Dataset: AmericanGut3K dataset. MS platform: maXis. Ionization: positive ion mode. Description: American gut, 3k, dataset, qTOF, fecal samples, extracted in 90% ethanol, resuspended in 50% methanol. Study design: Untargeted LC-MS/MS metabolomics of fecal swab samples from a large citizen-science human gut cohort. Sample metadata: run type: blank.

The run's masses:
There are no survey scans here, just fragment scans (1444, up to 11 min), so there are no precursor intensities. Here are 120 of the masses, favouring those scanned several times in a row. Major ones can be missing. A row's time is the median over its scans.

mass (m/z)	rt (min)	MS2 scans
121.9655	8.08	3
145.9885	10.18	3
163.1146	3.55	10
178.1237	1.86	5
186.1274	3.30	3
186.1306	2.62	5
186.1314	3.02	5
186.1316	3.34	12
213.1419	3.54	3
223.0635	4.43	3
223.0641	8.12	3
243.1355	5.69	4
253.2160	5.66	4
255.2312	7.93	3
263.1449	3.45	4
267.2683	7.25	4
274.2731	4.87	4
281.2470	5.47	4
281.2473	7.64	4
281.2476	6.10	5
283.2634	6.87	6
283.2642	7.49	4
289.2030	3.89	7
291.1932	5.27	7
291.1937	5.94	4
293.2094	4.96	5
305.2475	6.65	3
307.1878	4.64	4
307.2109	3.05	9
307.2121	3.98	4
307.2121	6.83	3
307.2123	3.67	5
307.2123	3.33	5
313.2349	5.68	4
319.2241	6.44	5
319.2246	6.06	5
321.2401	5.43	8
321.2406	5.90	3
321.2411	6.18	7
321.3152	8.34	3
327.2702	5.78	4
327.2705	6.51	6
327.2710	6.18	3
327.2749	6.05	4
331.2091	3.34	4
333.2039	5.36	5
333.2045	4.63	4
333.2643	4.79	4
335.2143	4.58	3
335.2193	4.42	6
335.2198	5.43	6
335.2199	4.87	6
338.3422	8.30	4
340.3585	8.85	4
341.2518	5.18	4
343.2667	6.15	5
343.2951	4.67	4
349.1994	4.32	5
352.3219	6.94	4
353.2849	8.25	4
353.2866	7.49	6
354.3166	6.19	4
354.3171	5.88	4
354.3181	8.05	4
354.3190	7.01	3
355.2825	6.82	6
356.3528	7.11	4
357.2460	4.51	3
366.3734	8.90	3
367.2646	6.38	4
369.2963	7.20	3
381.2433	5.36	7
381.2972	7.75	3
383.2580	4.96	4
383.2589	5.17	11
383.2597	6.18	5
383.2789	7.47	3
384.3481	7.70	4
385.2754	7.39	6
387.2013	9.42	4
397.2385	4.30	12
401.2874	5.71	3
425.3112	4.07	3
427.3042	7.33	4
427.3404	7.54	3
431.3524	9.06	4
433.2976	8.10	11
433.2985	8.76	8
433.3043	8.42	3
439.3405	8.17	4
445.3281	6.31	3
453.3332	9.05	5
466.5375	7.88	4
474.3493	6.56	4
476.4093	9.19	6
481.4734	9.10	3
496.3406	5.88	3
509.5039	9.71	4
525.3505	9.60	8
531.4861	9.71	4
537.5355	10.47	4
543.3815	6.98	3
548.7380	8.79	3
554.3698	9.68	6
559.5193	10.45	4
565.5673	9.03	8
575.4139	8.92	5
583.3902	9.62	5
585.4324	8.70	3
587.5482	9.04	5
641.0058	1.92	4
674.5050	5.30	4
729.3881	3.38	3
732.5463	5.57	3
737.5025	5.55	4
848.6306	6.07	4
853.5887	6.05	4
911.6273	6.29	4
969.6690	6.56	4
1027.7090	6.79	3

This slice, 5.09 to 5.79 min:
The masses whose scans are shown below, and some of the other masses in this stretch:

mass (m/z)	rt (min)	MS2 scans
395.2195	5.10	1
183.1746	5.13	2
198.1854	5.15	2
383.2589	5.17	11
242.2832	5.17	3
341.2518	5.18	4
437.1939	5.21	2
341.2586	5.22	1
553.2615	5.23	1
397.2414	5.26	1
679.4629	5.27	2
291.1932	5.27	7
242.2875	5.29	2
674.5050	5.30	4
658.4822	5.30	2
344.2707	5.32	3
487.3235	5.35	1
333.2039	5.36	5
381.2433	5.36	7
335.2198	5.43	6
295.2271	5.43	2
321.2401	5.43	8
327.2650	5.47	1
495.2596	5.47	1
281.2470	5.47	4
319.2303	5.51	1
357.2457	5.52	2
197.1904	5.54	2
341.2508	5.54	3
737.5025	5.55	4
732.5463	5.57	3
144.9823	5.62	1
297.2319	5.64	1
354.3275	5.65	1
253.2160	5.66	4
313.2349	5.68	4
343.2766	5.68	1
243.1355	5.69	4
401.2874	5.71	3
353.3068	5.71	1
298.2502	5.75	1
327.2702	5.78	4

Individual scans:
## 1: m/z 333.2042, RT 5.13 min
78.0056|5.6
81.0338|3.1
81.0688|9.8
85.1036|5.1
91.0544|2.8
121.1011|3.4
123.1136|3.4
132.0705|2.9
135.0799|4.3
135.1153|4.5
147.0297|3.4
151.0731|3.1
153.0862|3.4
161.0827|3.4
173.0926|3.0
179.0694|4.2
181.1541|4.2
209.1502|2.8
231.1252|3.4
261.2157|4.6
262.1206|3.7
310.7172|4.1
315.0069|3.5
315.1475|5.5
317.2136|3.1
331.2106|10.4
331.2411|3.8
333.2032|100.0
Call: Best ion formula, uncertain: C20H29O4+. A better scan would help confirm this.

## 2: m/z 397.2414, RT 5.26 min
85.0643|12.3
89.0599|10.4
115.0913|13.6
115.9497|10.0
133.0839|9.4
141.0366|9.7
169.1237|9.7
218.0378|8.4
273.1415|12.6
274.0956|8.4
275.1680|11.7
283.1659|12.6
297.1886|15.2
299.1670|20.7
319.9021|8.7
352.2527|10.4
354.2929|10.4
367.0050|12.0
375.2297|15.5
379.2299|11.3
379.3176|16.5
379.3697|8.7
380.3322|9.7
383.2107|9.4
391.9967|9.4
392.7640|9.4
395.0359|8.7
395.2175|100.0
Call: Mass differences fit H2O to 379.2299. Fragments with one fitting formula: 89.0599 C4H9O2+. Formula: undetermined. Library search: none.

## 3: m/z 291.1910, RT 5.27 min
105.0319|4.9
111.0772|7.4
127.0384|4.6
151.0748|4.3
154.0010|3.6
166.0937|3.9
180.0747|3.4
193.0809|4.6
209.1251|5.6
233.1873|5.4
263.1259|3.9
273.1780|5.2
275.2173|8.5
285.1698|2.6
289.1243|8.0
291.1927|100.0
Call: Best ion formula, uncertain: C16H28NaO3+. Another ion of the same compound would help confirm this.

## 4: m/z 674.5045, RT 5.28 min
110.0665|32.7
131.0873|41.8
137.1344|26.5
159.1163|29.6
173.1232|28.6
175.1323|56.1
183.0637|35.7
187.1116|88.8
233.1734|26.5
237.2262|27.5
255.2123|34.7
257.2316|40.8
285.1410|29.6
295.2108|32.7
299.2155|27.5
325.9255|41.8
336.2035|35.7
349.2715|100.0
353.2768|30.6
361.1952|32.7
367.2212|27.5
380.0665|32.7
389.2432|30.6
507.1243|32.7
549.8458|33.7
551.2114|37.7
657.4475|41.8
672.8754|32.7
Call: Composition C33H72NO12+; not identified further. A better scan would help confirm this.

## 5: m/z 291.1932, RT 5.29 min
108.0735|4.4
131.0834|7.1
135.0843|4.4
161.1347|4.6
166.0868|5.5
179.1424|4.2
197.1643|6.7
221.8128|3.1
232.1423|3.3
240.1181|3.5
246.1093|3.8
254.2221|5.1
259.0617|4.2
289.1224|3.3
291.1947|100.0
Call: Best ion formula, uncertain: C18H27O3+. A better scan would help confirm this.

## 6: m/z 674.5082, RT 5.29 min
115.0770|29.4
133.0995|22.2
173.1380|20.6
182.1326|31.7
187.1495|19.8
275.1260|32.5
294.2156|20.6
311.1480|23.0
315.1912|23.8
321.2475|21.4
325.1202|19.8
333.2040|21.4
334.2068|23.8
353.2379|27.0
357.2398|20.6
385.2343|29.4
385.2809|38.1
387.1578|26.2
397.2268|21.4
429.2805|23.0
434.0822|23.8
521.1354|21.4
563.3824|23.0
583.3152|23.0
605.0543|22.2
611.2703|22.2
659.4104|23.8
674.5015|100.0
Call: Best ion formula, uncertain: C33H72NO12+. A better scan would help confirm this.

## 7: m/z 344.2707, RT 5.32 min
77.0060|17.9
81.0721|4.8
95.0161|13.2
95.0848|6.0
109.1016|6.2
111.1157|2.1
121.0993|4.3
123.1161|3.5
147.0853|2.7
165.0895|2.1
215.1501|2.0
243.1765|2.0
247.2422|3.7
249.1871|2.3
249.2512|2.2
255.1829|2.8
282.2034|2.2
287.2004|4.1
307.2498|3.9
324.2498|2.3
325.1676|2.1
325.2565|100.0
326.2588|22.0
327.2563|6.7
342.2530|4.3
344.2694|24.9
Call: Fragments with one fitting formula: 109.1016 C8H13+, 95.0848 C7H11+. Formula: undetermined. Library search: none.

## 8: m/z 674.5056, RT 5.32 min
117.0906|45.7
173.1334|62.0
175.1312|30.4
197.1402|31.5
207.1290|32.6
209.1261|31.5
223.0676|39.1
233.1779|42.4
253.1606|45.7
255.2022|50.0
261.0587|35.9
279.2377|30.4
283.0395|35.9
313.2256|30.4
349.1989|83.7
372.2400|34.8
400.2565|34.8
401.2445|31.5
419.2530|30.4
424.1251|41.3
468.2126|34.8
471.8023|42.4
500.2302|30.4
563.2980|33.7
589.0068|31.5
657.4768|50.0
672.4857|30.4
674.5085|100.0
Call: Composition C33H72NO12+; not identified further. A better scan would help confirm this.

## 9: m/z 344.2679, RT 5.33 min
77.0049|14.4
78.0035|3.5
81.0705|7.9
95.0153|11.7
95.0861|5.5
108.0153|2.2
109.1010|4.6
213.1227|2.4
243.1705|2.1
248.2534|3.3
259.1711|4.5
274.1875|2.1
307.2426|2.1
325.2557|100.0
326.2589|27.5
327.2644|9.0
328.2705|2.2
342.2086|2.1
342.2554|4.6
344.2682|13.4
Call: Fragments with one fitting formula: 95.0861 C7H11+, 81.0705 C6H9+. Formula: undetermined. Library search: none.

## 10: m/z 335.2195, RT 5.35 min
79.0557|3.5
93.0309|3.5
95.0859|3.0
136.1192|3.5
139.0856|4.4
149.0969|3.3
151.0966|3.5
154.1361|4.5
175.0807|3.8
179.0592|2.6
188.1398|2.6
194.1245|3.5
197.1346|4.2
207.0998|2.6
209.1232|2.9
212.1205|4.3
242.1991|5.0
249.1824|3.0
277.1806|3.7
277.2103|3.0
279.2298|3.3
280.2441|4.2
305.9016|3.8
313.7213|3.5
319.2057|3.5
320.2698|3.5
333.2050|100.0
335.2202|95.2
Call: Best ion formula, uncertain: C20H31O4+. A better scan would help confirm this.

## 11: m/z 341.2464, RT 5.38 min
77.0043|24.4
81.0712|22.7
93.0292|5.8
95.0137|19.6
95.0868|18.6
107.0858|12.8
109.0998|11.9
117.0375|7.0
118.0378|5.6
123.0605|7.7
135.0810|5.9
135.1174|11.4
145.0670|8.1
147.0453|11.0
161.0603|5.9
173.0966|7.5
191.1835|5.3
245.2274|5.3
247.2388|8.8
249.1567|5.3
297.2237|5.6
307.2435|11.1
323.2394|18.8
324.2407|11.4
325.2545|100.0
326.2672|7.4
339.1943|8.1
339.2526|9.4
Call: Fragments with one fitting formula: 135.1174 C10H15+, 135.0810 C9H11O+, 107.0858 C8H11+. Formula: undetermined. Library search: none.

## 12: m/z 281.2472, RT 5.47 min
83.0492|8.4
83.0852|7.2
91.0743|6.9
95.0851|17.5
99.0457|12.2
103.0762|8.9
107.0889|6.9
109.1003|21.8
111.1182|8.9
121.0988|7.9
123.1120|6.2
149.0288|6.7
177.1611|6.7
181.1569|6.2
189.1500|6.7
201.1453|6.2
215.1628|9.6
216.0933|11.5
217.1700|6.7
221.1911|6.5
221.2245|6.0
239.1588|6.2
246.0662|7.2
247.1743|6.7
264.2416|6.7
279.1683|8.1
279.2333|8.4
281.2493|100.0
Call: Mass differences fit C2H4O2 to 221.2245. Fragments with one fitting formula: 109.1003 C8H13+, 95.0851 C7H11+, 91.0743 C4H11O2+, 83.0852 C6H11+. Formula: undetermined. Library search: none.

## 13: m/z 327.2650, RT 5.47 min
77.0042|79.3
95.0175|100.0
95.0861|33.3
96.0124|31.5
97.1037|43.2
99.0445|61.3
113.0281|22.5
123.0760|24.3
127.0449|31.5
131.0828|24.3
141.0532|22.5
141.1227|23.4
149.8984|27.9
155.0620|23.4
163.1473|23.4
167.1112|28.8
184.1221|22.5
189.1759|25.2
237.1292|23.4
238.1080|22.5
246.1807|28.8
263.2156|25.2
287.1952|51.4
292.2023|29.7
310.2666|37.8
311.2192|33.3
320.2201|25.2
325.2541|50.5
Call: Fragments with one fitting formula: 163.1473 C12H19+, 99.0445 C5H7O2+, 95.0861 C7H11+. Formula: undetermined. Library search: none.

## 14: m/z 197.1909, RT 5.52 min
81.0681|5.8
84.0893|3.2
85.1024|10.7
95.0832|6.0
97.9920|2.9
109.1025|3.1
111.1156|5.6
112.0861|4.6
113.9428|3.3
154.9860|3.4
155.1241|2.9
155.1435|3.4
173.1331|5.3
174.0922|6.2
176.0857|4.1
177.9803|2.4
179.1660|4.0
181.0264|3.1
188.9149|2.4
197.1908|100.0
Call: Best ion formula, uncertain: C13H25O+. A better scan would help confirm this.

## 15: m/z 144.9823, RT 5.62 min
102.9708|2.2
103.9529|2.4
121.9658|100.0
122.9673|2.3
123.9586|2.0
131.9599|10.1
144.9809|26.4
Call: Likely inorganic or metal-containing ion. (p = 0.80)

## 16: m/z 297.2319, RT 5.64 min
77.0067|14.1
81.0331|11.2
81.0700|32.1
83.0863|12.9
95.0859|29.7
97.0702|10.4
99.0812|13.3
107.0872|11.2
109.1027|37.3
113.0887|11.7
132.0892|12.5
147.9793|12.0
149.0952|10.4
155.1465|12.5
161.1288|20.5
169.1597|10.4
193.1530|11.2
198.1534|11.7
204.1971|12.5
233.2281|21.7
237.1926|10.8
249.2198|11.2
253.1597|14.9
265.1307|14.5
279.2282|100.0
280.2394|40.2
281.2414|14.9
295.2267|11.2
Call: Fragments with one fitting formula: 95.0859 C7H11+, 83.0863 C6H11+, 81.0700 C6H9+. Formula: undetermined. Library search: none.

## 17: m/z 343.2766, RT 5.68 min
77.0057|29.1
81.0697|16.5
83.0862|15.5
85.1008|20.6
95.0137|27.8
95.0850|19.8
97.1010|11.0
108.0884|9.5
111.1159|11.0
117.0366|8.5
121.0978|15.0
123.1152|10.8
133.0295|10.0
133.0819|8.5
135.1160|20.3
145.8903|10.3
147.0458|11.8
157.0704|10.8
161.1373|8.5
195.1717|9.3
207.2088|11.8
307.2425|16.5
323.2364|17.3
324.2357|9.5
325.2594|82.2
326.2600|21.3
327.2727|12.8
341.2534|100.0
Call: Fragments with one fitting formula: 135.1160 C10H15+, 111.1159 C8H15+, 97.1010 C7H13+, 95.0850 C7H11+, 85.1008 C6H13+, 83.0862 C6H11+, 81.0697 C6H9+. Formula: undetermined. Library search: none.

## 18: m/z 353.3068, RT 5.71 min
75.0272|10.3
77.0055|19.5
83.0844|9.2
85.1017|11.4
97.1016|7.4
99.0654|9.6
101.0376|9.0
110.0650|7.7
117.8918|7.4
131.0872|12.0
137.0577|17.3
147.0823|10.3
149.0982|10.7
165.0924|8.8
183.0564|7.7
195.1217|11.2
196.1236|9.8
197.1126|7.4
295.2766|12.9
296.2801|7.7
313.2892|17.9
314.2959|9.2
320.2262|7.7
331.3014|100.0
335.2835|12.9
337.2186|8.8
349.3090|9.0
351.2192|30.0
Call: Fragments with one fitting formula: 101.0376 C8H5+, 99.0654 C3H7N4+, 97.1016 C7H13+, 85.1017 C6H13+, 83.0844 C6H11+. Formula: undetermined. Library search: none.

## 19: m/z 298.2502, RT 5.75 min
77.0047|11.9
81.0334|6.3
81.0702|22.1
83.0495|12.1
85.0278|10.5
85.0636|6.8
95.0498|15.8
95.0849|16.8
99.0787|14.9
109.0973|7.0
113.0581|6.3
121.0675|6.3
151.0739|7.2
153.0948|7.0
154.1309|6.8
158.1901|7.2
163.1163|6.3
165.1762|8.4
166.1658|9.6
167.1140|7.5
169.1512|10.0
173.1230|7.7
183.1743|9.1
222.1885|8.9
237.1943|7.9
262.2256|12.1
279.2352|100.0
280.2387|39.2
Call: Fragments with one fitting formula: 158.1901 C10H24N+, 95.0849 C7H11+, 95.0498 C6H7O+, 85.0278 C4H5O2+, 83.0495 C5H7O+, 81.0702 C6H9+. Formula: undetermined. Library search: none.

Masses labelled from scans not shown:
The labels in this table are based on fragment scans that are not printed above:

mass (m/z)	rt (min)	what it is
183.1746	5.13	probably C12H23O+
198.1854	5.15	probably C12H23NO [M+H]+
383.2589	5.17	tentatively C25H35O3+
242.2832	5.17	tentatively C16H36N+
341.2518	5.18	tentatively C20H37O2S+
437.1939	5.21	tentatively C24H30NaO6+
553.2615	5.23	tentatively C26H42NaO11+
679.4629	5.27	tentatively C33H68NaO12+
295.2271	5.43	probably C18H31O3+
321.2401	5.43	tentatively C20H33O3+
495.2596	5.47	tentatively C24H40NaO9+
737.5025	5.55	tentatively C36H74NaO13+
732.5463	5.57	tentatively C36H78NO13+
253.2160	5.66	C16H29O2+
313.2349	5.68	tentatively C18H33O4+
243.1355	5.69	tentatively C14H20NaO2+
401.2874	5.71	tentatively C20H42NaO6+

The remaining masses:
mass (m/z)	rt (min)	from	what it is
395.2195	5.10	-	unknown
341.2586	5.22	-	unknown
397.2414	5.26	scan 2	unknown
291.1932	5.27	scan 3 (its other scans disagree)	tentatively C16H28NaO3+
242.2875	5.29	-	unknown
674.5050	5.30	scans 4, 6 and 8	probably C33H72NO12+
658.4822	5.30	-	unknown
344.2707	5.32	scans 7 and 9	unknown
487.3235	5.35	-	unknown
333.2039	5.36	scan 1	tentatively C20H29O4+
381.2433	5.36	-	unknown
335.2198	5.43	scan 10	tentatively C20H31O4+
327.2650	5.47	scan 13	unknown
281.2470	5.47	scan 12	unknown
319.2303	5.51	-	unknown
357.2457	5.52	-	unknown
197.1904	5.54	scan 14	tentatively C13H25O+
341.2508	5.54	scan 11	unknown
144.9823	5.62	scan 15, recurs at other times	probably an inorganic or metal-containing ion (perhaps background, or a peak's tail)
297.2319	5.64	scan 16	unknown
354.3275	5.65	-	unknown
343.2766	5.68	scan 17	unknown
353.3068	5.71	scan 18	unknown
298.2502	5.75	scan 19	unknown
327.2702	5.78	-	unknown